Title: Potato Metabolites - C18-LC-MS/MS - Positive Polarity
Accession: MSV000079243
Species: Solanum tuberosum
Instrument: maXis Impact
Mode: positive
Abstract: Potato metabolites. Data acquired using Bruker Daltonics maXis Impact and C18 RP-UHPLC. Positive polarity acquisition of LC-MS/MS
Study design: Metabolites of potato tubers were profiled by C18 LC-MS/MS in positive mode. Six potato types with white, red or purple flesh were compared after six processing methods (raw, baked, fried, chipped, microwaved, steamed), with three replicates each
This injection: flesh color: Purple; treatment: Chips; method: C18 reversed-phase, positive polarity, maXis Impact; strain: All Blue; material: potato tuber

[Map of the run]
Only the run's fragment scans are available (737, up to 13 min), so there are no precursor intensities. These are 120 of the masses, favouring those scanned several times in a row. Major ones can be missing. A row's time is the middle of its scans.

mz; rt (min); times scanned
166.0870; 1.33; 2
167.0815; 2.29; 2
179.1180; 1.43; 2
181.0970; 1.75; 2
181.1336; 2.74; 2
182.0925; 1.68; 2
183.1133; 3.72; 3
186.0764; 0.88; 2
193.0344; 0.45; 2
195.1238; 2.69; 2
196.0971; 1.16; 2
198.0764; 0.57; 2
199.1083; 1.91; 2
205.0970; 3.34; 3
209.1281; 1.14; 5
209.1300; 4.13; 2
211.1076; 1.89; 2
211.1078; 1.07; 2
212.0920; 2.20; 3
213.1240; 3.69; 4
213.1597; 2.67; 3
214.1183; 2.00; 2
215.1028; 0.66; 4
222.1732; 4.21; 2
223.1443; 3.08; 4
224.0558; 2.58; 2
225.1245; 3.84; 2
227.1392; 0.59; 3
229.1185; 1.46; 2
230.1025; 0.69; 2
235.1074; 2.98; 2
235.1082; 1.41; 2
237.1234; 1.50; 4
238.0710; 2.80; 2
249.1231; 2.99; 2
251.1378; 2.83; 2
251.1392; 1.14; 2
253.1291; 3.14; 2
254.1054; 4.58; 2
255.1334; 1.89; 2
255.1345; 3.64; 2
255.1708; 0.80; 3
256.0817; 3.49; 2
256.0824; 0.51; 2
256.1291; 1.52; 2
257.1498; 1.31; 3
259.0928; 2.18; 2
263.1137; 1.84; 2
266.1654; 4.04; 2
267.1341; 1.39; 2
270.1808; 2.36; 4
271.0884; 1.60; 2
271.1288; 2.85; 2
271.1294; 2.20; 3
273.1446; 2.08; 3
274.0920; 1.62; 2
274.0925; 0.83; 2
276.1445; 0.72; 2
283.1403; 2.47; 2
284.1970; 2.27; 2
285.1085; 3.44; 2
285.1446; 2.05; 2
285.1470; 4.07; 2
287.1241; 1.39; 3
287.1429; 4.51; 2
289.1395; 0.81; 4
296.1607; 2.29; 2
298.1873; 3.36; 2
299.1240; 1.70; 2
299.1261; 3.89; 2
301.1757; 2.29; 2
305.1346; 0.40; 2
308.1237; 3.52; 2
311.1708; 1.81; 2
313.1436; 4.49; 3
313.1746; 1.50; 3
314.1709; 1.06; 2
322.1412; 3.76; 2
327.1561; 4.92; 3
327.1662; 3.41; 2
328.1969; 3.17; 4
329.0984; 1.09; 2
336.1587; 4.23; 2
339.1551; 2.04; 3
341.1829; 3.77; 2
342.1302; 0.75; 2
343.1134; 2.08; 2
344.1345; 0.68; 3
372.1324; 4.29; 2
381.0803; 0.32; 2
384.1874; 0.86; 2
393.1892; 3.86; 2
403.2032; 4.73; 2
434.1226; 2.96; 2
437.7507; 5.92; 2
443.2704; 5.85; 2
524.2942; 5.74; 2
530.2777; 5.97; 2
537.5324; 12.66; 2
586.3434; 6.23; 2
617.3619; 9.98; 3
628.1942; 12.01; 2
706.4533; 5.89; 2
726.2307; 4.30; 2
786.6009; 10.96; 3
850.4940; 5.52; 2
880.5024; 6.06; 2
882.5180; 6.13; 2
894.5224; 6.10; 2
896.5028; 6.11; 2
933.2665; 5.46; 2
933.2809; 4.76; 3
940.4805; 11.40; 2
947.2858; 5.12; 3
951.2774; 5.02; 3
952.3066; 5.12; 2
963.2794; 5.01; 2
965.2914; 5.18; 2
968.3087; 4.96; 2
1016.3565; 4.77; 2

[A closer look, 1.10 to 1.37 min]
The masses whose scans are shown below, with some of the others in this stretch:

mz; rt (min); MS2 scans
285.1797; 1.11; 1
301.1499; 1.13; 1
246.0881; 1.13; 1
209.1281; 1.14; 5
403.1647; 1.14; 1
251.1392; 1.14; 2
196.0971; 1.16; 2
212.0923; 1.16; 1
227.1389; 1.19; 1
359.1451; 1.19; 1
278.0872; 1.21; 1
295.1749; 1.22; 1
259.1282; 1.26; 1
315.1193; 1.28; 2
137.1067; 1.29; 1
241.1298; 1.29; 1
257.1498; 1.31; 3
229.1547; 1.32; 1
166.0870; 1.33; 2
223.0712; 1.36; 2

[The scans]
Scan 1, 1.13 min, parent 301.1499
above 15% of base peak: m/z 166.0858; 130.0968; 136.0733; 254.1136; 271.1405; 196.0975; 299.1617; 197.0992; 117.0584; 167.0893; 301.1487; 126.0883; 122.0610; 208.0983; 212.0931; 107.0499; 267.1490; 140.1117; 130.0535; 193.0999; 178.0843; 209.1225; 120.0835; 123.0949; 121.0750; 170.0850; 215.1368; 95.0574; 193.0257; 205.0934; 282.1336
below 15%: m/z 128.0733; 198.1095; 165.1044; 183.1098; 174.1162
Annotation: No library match. Candidate ion formulas, none certain: C12H21N4O5+ 0.17. Neutral losses: CH2O to 271.1405. By mass alone: 130.0968 C5H12N3O+, 122.0610 C7H8NO+, 107.0499 C7H7O+.

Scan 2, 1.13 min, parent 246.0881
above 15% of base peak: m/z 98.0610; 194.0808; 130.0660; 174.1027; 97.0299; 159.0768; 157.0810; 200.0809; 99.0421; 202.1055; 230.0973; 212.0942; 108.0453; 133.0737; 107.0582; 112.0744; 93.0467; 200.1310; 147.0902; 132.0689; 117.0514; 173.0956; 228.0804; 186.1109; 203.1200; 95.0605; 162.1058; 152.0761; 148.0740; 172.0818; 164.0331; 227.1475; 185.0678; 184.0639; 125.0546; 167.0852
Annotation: Tentative composition C12H12N3O3+. This scan alone may not settle the call.

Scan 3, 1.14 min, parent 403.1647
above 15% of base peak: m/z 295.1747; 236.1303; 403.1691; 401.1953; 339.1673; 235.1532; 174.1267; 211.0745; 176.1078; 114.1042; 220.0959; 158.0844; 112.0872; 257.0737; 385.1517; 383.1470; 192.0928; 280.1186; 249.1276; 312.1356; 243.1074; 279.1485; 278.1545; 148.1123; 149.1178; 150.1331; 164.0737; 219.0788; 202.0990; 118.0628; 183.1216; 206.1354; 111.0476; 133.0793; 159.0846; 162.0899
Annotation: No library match. No formula scored well. By mass alone: 149.1178 C7H17O3+, 148.1123 C10H14N+.

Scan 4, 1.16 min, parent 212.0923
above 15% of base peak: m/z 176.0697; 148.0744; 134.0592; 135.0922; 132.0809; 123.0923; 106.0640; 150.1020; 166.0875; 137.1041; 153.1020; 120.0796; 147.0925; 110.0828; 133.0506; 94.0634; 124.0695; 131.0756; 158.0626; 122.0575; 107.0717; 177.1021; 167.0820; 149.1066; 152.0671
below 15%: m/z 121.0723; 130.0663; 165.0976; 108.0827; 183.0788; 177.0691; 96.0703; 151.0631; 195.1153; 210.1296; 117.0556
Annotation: C10H14NO4+; most likely C10H13NO4 as [M+H]+. No structure assigned.

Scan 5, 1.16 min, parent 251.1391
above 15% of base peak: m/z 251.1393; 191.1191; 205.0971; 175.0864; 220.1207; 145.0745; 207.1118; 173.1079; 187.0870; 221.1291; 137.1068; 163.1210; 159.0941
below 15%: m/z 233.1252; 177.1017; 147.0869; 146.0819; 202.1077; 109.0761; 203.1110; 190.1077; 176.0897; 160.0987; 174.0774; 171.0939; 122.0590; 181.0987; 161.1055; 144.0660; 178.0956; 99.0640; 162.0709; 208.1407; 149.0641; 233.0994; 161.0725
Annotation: C13H19N2O3+; most likely C13H18N2O3 as [M+H]+. No structure assigned.
Fragment ions: 109.0761 = C6H9N2+ (C7H10O3 lost); 122.0590 = C7H8NO+ (C6H11NO2 lost); 137.1068 = C8H13N2+ (C5H6O3 lost); 144.0660 = C6H10NO3+ (C7H9N lost); 146.0819 = C6H12NO3+ (C7H7N lost); 160.0987 = C10H12N2+•; 173.1079 = C11H13N2+ (C2H6O3 lost); 174.0774 = C10H10N2O+•; 175.0864 = C10H11N2O+ (C3H8O2 lost); 177.1017 = C10H13N2O+ (C3H6O2 lost); 187.0870 = C11H11N2O+; 191.1191 = C11H15N2O+ (C2H4O2 lost); 205.0971 = C11H13N2O2+ (C2H6O lost); 207.1118 = C11H15N2O2+ (C2H4O lost); 220.1207 = C12H16N2O2+•; 221.1291 = C12H17N2O2+ (CH2O lost); 251.1393 = C13H19N2O3+ precursor

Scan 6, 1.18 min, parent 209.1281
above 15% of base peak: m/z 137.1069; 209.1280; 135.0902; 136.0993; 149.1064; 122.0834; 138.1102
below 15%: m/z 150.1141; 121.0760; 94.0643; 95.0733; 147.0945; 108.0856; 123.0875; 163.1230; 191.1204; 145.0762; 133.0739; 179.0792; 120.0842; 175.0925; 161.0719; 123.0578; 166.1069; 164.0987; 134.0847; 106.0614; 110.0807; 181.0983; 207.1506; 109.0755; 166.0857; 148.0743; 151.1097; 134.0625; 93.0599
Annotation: Composition C11H17N2O2+; not identified further.
Fragment ions: 94.0643 = C6H8N+ (C5H9NO2 lost); 121.0760 = C7H9N2+ (C4H8O2 lost); 122.0834 = C7H10N2+•; 136.0993 = C8H12N2+•; 137.1069 = C8H13N2+ (C3H4O2 lost); 145.0762 = C9H9N2+; 149.1064 = C9H13N2+ (C2H4O2 lost); 150.1141 = C9H14N2+•; 161.0719 = C9H9N2O+; 163.1230 = C10H15N2+ (CH2O2 lost); 209.1280 = C11H17N2O2+ precursor

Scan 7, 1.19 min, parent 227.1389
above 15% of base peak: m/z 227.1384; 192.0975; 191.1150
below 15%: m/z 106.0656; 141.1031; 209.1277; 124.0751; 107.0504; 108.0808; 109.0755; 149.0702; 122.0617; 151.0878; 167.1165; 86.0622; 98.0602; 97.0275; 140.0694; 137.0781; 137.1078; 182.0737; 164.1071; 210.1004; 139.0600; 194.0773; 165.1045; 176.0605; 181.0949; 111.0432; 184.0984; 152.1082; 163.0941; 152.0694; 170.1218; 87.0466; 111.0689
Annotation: Tentative composition C11H19N2O3+.

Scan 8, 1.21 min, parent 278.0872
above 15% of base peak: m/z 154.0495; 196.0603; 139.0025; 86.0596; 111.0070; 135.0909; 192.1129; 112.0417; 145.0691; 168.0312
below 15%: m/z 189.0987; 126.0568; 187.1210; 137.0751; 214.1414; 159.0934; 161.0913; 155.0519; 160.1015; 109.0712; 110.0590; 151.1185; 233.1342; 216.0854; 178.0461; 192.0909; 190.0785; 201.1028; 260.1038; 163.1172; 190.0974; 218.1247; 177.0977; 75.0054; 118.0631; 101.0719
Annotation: Tentative composition C10H16NO8+. This scan alone may not settle the call.

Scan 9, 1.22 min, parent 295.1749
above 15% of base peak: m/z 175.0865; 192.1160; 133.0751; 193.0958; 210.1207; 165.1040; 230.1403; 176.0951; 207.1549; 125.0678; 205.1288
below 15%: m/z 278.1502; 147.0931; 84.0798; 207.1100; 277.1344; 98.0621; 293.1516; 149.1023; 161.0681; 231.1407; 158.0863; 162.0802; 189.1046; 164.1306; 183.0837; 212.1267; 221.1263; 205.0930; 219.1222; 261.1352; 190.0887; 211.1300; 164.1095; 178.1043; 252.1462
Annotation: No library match. No formula scored well. By mass alone: 84.0798 C5H10N+.

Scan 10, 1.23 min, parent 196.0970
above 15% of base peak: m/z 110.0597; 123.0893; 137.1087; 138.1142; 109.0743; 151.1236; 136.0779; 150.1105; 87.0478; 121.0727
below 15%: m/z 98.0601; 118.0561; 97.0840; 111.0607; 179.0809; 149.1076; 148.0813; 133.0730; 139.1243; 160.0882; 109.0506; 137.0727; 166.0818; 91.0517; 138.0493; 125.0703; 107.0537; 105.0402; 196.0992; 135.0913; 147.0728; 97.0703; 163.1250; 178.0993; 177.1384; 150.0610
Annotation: C10H14NO3+; most likely C10H13NO3 as [M+H]+. No structure assigned. Much of the strong signal is not assigned to this ion.

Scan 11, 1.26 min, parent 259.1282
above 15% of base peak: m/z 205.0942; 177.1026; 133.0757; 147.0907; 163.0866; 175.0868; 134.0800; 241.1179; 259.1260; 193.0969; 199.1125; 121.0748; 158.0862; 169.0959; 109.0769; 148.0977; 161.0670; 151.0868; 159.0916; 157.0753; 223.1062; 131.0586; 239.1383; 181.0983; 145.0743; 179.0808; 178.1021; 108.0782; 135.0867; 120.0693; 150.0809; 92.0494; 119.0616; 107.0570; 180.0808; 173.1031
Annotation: C11H19N2O5+; most likely C11H18N2O5 as [M+H]+. No structure assigned. Likely class: Diazines.
Fragment ions: 92.0494 = C6H6N+ (C5H13NO5 lost); 109.0769 = C6H9N2+ (C5H10O5 lost); 120.0693 = C7H8N2+•; 121.0748 = C7H9N2+ (C4H10O5 lost); 133.0757 = C8H9N2+; 134.0800 = C5H12NO3+ (C6H7NO2 lost); 147.0907 = C9H11N2+; 148.0977 = C6H14NO3+ (C5H5NO2 lost); 151.0868 = C8H11N2O+ (C3H8O4 lost); 157.0753 = C10H9N2+; 159.0916 = C10H11N2+; 163.0866 = C9H11N2O+; 169.0959 = C8H13N2O2+ (C3H6O3 lost); 175.0868 = C10H11N2O+; 177.1026 = C10H13N2O+; 179.0808 = C9H11N2O2+; 181.0983 = C9H13N2O2+ (C2H6O3 lost); 193.0969 = C10H13N2O2+; 223.1062 = C11H15N2O3+ (2 H2O lost); 241.1179 = C11H17N2O4+ (H2O lost); 259.1260 = C11H19N2O5+ precursor
Possible structures for C11H18N2O5 [M+H]+ (probability): 6% 4-[5-(2,3-dihydroxypropyl)pyrazin-2-yl]butane-1,2,3-triol, OCC(O)Cc1cnc(CC(O)C(O)CO)cn1; 5% 4-[6-(2,3-dihydroxypropyl)pyrazin-2-yl]butane-1,2,3-triol, OCC(O)Cc1cncc(CC(O)C(O)CO)n1; 89% something else

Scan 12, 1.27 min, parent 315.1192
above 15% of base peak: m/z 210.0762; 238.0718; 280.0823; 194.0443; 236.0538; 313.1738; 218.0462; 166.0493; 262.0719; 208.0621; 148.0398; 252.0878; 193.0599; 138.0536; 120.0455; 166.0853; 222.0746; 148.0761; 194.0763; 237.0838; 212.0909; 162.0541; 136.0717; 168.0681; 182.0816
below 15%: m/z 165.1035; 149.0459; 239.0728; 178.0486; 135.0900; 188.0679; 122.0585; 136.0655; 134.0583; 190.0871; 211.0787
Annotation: Composition C13H19N2O7+; not identified further.
Fragment ions: 120.0455 = C7H6NO+ (C6H13NO6 lost); 138.0536 = C7H8NO2+ (C6H11NO5 lost); 148.0398 = C8H6NO2+ (C5H13NO5 lost); 148.0761 = C9H10NO+ (C4H9NO6 lost); 149.0459 = C8H7NO2+•; 162.0541 = C9H8NO2+ (C4H11NO5 lost); 166.0493 = C8H8NO3+ (C5H11NO4 lost); 166.0853 = C9H12NO2+ (C4H7NO5 lost); 168.0681 = C11H8N2+•; 178.0486 = C9H8NO3+ (C4H11NO4 lost); 182.0816 = C9H12NO3+ (C4H7NO4 lost); 190.0871 = C11H12NO2+ (C2H7NO5 lost); 193.0599 = C9H9N2O3+ (C4H10O4 lost); 194.0443 = C9H8NO4+ (C4H11NO3 lost); 210.0762 = C10H12NO4+ (C3H7NO3 lost); 212.0909 = C10H14NO4+ (C3H5NO3 lost); 218.0462 = C11H8NO4+; 222.0746 = C11H12NO4+ (C2H7NO3 lost); 236.0538 = C11H10NO5+; 238.0718 = C11H12NO5+ (C2H7NO2 lost); 252.0878 = C12H14NO5+ (CH5NO2 lost); 262.0719 = C13H12NO5+ (2 H2O + NH3 lost); 280.0823 = C13H14NO6+ (H2O + NH3 lost)

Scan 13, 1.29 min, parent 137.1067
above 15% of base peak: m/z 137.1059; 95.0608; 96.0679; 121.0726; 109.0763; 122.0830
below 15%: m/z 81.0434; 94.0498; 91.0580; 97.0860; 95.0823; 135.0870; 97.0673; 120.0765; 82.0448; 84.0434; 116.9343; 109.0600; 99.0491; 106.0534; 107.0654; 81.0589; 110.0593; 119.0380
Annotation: Composition C8H13N2+; not identified further. Possibly formed in the source.
Fragment ions: 81.0434 = C4H5N2+ (C4H8 lost); 95.0608 = C5H7N2+ (C3H6 lost); 109.0763 = C6H9N2+ (C2H4 lost); 122.0830 = C7H10N2+•; 137.1059 = C8H13N2+ precursor

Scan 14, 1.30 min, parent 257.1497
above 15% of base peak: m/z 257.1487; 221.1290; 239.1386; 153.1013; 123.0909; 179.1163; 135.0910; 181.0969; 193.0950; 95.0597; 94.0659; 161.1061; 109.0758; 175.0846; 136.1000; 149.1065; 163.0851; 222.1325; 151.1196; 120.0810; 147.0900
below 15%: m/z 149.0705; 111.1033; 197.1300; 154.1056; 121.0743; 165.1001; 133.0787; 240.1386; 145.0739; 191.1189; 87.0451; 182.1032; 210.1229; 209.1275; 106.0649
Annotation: Tentative composition C12H21N2O4+.
Fragment ions: 87.0451 = C4H7O2+ (C8H14N2O2 lost); 94.0659 = C6H8N+ (C6H13NO4 lost); 95.0597 = C5H7N2+ (C7H14O4 lost); 106.0649 = C7H8N+ (C5H13NO4 lost); 109.0758 = C6H9N2+ (C6H12O4 lost); 120.0810 = C8H10N+ (C4H11NO4 lost); 123.0909 = C7H11N2+ (C5H10O4 lost); 135.0910 = C8H11N2+ (C4H10O4 lost); 136.1000 = C8H12N2+•; 149.1065 = C9H13N2+ (C3H8O4 lost); 153.1013 = C8H13N2O+ (C4H8O3 lost); 161.1061 = C10H13N2+; 181.0969 = C9H13N2O2+ (C3H8O2 lost); 191.1189 = C11H15N2O+; 209.1275 = C11H17N2O2+ (CH4O2 lost); 221.1290 = C12H17N2O2+ (2 H2O lost); 239.1386 = C12H19N2O3+ (H2O lost); 257.1487 = C12H21N2O4+ precursor
Possible structures for C12H20N2O4 [M+H]+ (probability): 12% 4-[5-(3,4-dihydroxybutyl)pyrazin-2-yl]butane-1,2-diol, OCC(O)CCc1cnc(CCC(O)CO)cn1; 88% something else

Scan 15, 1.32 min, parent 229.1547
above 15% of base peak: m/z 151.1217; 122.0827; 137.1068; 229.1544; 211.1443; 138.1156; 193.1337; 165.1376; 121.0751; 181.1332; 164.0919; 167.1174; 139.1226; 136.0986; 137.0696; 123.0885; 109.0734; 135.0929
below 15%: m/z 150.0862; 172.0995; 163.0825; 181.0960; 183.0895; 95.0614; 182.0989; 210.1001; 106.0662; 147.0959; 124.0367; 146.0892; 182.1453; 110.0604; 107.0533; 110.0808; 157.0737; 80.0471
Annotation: C11H21N2O3+; most likely C11H20N2O3 as [M+H]+. No structure assigned.
Fragment ions: 95.0614 = C5H7N2+ (C6H14O3 lost); 106.0662 = C7H8N+; 110.0604 = C6H8NO+ (C5H13NO2 lost); 121.0751 = C7H9N2+; 122.0827 = C7H10N2+•; 136.0986 = C8H12N2+•; 137.1068 = C8H13N2+ (C3H8O3 lost); 139.1226 = C8H15N2+ (C3H6O3 lost); 151.1217 = C9H15N2+ (C2H6O3 lost); 165.1376 = C10H17N2+ (CH2O2 + H2O lost); 167.1174 = C9H15N2O+ (C2H6O2 lost); 181.0960 = C9H13N2O2+; 181.1332 = C10H17N2O+ (CH4O2 lost); 183.0895 = C9H13NO3+•; 193.1337 = C11H17N2O+ (2 H2O lost); 211.1443 = C11H19N2O2+ (H2O lost); 229.1544 = C11H21N2O3+ precursor

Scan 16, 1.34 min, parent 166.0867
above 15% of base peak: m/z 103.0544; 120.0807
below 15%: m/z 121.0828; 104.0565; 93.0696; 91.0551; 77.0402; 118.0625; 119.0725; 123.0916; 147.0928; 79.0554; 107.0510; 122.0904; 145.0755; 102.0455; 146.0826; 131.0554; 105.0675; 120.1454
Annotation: [M+H]+ of C9H11NO2; best candidate, uncertain: Phenylalanine, NC(Cc1ccccc1)C(=O)O.
Fragment ions: 91.0551 = C7H7+ (C2H5NO2 lost); 93.0696 = C7H9+ (C2H3NO2 lost); 103.0544 = C8H7+ (CH5NO2 lost); 120.0807 = C8H10N+ (CH2O2 lost)
Possible structures for C9H11NO2 [M+H]+ (probability): 66% Phenylalanine, NC(Cc1ccccc1)C(=O)O; 34% something else

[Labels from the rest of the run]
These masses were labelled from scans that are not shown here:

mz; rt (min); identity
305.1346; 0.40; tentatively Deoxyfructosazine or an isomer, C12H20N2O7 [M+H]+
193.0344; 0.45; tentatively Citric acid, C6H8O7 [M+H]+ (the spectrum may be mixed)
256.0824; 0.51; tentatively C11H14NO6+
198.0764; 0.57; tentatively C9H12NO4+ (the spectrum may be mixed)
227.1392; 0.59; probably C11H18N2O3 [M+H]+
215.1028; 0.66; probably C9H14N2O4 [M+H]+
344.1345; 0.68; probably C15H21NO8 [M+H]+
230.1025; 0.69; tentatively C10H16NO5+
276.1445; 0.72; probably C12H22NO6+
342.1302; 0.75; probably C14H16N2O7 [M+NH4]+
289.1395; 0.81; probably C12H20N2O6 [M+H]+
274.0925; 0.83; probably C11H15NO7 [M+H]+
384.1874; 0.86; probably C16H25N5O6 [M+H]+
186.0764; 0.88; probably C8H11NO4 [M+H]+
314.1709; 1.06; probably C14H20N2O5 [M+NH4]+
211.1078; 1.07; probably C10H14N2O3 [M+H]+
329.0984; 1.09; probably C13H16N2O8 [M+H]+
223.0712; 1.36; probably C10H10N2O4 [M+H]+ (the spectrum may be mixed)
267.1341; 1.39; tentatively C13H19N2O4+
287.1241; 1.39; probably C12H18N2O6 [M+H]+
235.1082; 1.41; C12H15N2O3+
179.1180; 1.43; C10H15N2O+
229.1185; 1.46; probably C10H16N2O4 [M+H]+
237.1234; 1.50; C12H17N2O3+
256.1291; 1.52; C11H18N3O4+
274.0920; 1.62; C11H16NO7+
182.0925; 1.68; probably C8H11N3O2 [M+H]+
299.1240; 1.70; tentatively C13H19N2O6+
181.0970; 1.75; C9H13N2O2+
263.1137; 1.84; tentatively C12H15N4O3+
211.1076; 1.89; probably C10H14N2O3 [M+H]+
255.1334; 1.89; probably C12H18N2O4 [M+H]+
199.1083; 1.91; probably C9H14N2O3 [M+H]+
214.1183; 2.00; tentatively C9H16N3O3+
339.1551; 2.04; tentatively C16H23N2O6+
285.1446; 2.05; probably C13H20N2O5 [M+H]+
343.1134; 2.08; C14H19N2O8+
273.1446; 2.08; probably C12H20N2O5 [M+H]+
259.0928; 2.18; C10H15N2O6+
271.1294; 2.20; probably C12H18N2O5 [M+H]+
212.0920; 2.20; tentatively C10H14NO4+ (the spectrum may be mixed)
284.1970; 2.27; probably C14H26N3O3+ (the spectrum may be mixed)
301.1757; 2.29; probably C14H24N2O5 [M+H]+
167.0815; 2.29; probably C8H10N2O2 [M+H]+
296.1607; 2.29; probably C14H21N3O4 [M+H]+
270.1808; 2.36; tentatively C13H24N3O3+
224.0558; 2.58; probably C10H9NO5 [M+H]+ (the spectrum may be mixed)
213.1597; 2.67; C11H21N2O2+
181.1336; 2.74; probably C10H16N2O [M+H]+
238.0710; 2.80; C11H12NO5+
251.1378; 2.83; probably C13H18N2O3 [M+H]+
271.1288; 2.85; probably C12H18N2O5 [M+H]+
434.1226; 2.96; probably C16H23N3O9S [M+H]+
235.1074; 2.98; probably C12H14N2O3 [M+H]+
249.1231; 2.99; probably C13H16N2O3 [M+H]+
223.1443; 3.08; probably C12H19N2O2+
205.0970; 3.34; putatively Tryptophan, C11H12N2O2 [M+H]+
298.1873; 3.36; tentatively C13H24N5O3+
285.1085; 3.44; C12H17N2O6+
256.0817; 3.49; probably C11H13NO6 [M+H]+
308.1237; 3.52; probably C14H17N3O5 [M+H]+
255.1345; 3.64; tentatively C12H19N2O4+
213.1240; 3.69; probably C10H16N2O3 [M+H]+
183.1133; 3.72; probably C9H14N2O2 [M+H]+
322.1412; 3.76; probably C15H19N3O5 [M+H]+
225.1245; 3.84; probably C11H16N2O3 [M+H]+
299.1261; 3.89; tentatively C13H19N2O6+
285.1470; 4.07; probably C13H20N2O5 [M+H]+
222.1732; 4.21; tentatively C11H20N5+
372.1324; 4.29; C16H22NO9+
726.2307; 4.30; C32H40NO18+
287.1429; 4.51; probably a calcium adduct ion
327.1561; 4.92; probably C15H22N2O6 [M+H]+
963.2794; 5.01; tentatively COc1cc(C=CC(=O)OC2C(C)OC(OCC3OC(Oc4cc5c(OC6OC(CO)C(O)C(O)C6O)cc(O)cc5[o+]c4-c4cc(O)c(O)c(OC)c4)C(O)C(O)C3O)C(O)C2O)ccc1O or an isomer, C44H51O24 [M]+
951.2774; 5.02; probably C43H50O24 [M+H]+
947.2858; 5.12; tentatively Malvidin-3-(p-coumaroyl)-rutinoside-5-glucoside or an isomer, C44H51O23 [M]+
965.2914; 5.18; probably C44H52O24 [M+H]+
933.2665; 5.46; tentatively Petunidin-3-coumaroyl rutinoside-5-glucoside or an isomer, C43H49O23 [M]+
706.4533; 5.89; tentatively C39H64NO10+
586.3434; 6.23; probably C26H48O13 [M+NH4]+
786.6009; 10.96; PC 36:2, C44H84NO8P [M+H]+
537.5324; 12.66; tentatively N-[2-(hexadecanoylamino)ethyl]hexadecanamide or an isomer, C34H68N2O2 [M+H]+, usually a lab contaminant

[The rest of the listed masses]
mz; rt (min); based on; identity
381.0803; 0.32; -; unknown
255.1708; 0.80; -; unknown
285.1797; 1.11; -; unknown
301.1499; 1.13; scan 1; unknown
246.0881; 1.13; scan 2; tentatively C12H12N3O3+
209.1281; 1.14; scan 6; C11H17N2O2+
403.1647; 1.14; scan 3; unknown
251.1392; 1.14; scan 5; probably C13H18N2O3 [M+H]+
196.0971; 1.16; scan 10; probably C10H13NO3 [M+H]+ (the spectrum may be mixed)
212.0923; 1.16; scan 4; probably C10H13NO4 [M+H]+
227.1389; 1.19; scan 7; tentatively C11H19N2O3+
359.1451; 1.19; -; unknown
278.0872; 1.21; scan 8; tentatively C10H16NO8+
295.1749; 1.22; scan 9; unknown
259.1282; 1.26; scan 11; probably C11H18N2O5 [M+H]+
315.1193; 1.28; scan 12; C13H19N2O7+
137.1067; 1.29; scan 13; probably C8H13N2+
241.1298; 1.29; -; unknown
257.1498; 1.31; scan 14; tentatively C12H21N2O4+
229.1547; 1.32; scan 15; probably C11H20N2O3 [M+H]+
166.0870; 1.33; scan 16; tentatively Phenylalanine, C9H11NO2 [M+H]+
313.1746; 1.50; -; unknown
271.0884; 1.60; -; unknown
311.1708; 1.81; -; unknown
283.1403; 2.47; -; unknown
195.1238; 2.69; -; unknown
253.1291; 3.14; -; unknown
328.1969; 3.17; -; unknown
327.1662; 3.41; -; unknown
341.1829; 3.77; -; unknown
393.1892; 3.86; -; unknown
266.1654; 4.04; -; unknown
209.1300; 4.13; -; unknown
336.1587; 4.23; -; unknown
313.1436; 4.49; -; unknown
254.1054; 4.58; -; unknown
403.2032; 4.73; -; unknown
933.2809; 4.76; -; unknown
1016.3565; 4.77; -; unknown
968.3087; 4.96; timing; probably [M+NH4]+ of the molecule that gives 951.2774 (C43H50O24)
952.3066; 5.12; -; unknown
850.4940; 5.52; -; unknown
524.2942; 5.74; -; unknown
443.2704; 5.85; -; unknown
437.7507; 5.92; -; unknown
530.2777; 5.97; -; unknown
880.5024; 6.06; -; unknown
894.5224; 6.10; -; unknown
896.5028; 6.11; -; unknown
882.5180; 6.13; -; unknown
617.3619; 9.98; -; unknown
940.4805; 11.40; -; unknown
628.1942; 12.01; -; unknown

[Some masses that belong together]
- At 5.02 min, 2 masses probably come from one molecule, C43H50O24: 951.2774 [M+H]+ and 968.3087 [M+NH4]+.